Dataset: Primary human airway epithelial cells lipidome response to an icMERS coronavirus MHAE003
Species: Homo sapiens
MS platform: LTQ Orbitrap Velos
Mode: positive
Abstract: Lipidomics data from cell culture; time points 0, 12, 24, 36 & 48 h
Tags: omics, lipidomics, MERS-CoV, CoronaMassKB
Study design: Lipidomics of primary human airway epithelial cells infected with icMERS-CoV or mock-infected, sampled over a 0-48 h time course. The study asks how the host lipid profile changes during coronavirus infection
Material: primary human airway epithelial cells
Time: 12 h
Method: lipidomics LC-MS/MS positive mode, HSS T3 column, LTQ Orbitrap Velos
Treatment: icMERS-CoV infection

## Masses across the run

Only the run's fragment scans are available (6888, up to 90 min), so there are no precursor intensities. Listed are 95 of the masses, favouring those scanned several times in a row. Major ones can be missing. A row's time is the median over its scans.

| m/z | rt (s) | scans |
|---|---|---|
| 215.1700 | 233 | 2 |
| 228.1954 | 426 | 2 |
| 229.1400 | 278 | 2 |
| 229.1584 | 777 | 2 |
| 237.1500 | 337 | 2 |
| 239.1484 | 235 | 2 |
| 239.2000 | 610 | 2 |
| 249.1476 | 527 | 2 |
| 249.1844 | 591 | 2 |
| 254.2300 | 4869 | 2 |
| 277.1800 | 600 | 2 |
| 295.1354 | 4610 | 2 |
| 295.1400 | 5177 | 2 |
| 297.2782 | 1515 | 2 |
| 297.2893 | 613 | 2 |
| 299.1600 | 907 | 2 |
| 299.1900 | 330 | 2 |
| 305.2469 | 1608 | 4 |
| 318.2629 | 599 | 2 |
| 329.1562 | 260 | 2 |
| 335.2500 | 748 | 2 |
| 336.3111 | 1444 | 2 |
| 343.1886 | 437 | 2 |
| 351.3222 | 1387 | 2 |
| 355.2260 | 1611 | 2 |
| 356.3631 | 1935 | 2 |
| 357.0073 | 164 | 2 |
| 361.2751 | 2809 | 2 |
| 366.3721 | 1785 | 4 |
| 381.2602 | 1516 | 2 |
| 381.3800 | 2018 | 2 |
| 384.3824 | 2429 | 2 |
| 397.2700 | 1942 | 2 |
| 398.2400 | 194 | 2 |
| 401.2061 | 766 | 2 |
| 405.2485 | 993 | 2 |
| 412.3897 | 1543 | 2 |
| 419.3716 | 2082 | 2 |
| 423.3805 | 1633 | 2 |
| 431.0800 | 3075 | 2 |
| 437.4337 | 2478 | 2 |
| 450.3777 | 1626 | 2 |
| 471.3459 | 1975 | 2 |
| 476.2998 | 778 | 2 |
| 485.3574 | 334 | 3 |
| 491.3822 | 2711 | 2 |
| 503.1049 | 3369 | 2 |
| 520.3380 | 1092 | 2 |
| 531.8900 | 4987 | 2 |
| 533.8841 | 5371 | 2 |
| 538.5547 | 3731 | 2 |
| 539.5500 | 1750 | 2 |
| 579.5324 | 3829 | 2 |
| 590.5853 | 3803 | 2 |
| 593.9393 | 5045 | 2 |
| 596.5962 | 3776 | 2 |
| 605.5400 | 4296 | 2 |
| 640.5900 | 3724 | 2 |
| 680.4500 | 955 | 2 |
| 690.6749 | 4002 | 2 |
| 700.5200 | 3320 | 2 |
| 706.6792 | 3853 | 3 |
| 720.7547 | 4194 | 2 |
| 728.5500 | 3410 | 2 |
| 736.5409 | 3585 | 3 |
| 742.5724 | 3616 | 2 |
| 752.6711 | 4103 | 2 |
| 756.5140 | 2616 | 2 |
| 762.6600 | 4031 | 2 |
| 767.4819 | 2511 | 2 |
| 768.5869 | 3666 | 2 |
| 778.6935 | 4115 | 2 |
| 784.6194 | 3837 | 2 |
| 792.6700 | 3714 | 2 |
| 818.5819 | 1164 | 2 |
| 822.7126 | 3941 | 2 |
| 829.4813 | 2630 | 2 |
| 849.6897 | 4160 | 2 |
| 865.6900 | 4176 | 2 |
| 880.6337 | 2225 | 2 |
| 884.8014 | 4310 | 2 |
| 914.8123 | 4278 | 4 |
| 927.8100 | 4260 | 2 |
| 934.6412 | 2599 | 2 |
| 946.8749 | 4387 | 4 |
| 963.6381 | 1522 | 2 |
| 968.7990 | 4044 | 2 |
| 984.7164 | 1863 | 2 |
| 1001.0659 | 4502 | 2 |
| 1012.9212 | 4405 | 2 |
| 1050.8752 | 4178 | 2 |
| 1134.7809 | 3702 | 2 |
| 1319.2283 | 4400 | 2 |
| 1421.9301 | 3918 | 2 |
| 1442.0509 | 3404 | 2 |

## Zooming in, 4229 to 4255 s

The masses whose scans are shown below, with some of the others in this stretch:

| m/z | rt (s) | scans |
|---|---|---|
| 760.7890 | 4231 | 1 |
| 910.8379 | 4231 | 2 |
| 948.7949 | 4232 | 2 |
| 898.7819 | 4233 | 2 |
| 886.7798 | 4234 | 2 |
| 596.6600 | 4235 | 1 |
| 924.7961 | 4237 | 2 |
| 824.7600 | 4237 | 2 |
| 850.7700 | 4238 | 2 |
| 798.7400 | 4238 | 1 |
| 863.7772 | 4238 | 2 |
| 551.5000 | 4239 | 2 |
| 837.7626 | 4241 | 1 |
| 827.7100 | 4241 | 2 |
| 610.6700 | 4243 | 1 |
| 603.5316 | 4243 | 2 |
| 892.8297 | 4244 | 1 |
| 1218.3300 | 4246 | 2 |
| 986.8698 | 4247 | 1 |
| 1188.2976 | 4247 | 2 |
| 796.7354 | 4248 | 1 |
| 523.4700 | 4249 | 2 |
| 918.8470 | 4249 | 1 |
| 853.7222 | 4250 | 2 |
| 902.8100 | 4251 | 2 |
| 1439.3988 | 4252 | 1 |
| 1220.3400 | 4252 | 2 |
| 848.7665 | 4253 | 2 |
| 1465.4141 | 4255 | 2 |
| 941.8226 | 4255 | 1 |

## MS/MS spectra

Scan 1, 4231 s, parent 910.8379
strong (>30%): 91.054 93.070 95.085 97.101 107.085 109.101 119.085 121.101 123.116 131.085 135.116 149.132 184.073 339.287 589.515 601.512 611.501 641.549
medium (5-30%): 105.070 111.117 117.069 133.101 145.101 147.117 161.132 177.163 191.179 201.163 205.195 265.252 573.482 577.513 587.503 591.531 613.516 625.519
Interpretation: Small ions: 161.132 C12H17+, 149.132 C11H17+, 147.117 C11H15+, 145.101 C11H13+, 135.116 C10H15+, 133.101 C10H13+, 131.085 C10H11+, 123.116 C9H15+, 121.101 C9H13+, 119.085 C9H11+, 117.069 C9H9+, 111.117 C8H15+, 109.101 C8H13+, 107.085 C8H11+, 105.070 C8H9+, 97.101 C7H13+, 95.085 C7H11+, 93.070 C7H9+, 91.054 C7H7+.

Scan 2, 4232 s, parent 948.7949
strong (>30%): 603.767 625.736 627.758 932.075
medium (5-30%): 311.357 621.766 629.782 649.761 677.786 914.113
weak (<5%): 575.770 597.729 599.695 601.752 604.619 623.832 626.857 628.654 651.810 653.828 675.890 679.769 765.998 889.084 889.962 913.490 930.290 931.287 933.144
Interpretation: Ion formula probably C61H106NO6+. A better scan would help confirm this.

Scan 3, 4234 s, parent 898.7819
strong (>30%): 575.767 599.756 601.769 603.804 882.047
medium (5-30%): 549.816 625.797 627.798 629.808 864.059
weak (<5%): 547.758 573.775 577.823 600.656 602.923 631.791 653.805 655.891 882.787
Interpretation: Ion formula probably C57H104NO6+. Some main peaks are unassigned, so the spectrum may be mixed.

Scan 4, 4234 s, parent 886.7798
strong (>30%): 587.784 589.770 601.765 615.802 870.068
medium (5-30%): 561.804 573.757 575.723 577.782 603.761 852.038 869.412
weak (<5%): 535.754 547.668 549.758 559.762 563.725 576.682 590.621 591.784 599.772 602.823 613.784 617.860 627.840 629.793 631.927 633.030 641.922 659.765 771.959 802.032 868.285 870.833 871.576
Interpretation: Composition C56H104NO6+; not identified further. A better scan would help confirm this.

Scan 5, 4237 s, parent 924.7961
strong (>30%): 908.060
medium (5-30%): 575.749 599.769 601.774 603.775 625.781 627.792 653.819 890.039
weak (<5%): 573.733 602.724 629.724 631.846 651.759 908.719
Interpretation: Ion formula probably C59H106NO6+. Some main peaks are unassigned, so the spectrum may be mixed.

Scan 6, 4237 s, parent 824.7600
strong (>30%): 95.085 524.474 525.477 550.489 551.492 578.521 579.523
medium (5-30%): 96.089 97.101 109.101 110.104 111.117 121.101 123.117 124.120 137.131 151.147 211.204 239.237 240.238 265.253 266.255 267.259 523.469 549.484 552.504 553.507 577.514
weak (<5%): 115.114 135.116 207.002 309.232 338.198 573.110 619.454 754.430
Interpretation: Small ions: 151.147 C11H19+, 137.131 C10H17+, 123.117 C9H15+, 121.101 C9H13+, 111.117 C8H15+, 109.101 C8H13+, 97.101 C7H13+, 95.085 C7H11+.

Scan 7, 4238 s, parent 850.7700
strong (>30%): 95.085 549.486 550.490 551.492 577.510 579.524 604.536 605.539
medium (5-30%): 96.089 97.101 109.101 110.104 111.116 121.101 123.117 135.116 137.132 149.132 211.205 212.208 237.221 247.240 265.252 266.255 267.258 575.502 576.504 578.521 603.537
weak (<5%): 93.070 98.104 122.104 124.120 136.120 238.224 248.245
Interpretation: Ion formula probably C53H102NO6+. What was isolated is the M+2 isotope of that ion. Confidence 0.52.

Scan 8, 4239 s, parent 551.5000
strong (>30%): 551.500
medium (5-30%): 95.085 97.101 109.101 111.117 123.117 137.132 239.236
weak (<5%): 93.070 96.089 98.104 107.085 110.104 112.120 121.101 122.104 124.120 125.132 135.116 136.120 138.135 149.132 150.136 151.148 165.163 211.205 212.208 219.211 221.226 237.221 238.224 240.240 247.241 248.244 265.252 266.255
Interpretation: Ion formula probably C35H67O4+. A better scan would help confirm this. Confidence 0.79.
Assigned peaks:
  95.085 C7H11+
  97.101 C7H13+
  107.085 C8H11+
  109.101 C8H13+
  111.117 C8H15+
  121.101 C9H13+
  123.117 C9H15+
  125.132 C9H17+
  135.116 C10H15+
  137.132 C10H17+
  149.132 C11H17+
  151.148 C11H19+
  165.163 C12H21+
  211.205 C14H27O+
  221.226 C16H29+
  237.221 C16H29O+
  239.236 C16H31O+
  247.241 C18H31+
  265.252 C18H33O+
  551.500 C35H67O4+ precursor

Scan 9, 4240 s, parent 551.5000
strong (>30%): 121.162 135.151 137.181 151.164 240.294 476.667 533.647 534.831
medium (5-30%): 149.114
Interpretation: Ion formula probably C35H67O4+. A better scan would help confirm this.

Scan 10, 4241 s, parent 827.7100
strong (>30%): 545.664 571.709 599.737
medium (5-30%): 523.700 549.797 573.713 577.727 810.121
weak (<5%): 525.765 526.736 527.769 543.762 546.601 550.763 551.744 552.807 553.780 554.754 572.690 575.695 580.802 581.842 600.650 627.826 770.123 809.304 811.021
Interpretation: Composition C51H96NaO6+; not identified further. A better scan would help confirm this.

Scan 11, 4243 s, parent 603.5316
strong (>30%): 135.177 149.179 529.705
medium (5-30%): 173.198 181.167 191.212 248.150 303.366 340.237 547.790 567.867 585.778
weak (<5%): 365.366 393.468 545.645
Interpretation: Composition C39H71O4+; not identified further. A better scan would help confirm this.

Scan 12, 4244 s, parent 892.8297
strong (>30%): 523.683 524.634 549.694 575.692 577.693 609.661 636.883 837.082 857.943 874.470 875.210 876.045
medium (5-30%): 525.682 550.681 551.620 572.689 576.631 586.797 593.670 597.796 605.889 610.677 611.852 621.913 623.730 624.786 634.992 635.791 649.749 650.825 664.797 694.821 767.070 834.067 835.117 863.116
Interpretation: Ion formula probably C56H110NO6+.

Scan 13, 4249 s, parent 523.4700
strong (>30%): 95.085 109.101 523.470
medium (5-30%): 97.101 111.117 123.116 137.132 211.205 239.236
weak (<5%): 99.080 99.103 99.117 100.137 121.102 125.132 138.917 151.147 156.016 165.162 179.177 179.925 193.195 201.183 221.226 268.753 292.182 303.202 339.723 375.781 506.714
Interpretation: Ion formula probably C33H63O4+.
Assigned peaks:
  95.085 C7H11+
  97.101 C7H13+
  109.101 C8H13+
  111.117 C8H15+
  123.116 C9H15+
  137.132 C10H17+
  151.147 C11H19+
  193.195 C14H25+
  211.205 C14H27O+
  239.236 C16H31O+
  523.470 C33H63O4+ precursor

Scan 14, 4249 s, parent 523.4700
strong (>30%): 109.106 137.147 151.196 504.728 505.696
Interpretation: Composition C33H63O4+; not identified further. A better scan would help confirm this.

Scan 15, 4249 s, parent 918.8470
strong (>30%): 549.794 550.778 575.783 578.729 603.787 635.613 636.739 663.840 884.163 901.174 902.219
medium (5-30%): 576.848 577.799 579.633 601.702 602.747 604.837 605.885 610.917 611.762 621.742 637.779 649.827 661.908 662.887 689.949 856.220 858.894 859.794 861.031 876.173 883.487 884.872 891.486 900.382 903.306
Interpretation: Ion formula probably C58H112NO6+.

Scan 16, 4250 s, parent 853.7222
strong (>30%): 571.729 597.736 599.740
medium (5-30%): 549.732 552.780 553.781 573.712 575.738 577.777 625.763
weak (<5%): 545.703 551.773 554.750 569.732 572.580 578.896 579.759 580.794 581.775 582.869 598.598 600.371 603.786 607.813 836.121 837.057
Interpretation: Composition C53H98NaO6+; not identified further. A better scan would help confirm this.

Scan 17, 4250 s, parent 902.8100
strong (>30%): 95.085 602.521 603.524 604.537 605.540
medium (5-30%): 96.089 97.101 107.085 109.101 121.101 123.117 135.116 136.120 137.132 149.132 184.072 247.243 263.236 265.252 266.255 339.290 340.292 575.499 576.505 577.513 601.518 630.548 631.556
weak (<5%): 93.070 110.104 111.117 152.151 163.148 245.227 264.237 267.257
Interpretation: Ion formula probably C57H108NO6+. Confidence 0.89. Class: Glycerolipids. A better scan would help confirm this.
Assigned peaks:
  93.070 C7H9+
  95.085 C7H11+
  97.101 C7H13+
  107.085 C8H11+
  109.101 C8H13+
  111.117 C8H15+
  121.101 C9H13+
  123.117 C9H15+
  135.116 C10H15+
  137.132 C10H17+
  149.132 C11H17+
  163.148 C12H19+
  245.227 C18H29+
  263.236 C18H31O+
  265.252 C18H33O+
  339.290 C21H39O3+
  575.499 C37H67O4+
  601.518 C39H69O4+
  603.524 C38H69NO4+•
  605.540 C38H71NO4+•
  631.556 C40H73NO4+•

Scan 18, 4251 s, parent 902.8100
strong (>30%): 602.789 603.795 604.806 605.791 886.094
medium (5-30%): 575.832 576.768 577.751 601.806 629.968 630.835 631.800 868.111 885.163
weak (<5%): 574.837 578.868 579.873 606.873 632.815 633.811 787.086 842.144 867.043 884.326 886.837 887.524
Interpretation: Ion formula probably C57H108NO6+.

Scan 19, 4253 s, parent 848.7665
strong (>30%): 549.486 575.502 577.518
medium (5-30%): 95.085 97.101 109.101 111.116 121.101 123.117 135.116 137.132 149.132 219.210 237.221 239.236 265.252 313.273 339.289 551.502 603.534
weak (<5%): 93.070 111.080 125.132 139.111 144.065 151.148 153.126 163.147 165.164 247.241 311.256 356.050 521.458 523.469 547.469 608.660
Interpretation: Level 3: TG 50:2 | C53H98O6 | [M+NH4]+. Only the total of carbons and double bonds is known.
Assigned peaks:
  95.085 C7H11+
  97.101 C7H13+
  109.101 C8H13+
  111.116 C8H15+
  121.101 C9H13+
  123.117 C9H15+
  135.116 C10H15+
  137.132 C10H17+
  149.132 C11H17+
  219.210 C16H27+
  237.221 C16H29O+
  239.236 C16H31O+
  247.241 C18H31+
  265.252 C18H33O+
  313.273 C19H37O3+
  339.289 C21H39O3+
  523.469 C33H63O4+
  547.469 C35H63O4+
  549.486 C35H65O4+
  551.502 C35H67O4+
  575.502 C37H67O4+
  577.518 C37H69O4+
  603.534 C39H71O4+

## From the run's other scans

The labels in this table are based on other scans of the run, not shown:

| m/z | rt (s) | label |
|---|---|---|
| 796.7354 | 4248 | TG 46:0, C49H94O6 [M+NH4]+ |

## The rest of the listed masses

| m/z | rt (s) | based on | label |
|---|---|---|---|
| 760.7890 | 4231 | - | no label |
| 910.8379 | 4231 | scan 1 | no label |
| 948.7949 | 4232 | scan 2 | tentatively C61H106NO6+ |
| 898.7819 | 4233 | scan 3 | tentatively C57H104NO6+ (the spectrum may be mixed) |
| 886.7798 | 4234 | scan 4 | probably C56H104NO6+ |
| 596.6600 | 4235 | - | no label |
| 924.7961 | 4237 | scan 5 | tentatively C59H106NO6+ (the spectrum may be mixed) |
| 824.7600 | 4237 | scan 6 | no label |
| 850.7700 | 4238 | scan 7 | perhaps an isotope peak of C53H102NO6+ |
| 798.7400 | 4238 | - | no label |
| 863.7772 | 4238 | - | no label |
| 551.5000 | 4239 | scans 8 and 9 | tentatively C35H67O4+ |
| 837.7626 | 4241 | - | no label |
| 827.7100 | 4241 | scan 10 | probably C51H96NaO6+ |
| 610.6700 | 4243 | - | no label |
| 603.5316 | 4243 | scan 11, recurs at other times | probably C39H71O4+ (perhaps background, or a peak's tail) |
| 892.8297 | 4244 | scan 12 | tentatively C56H110NO6+ |
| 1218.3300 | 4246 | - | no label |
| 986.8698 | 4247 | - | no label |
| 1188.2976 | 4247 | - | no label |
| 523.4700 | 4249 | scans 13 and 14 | tentatively C33H63O4+ |
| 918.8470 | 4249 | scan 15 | tentatively C58H112NO6+ |
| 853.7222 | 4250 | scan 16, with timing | probably [M+Na]+ of the molecule that gives 848.7665 (TG 50:2) |
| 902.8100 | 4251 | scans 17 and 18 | tentatively C57H108NO6+ |
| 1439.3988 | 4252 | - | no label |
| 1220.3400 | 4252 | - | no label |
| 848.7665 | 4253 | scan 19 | TG 50:2, C53H98O6 [M+NH4]+ |
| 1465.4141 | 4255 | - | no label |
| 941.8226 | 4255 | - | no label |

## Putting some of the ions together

- At 4253 s, 2 masses probably come from one molecule, TG 50:2 (C53H98O6): 848.7665 [M+NH4]+ and 853.7222 [M+Na]+.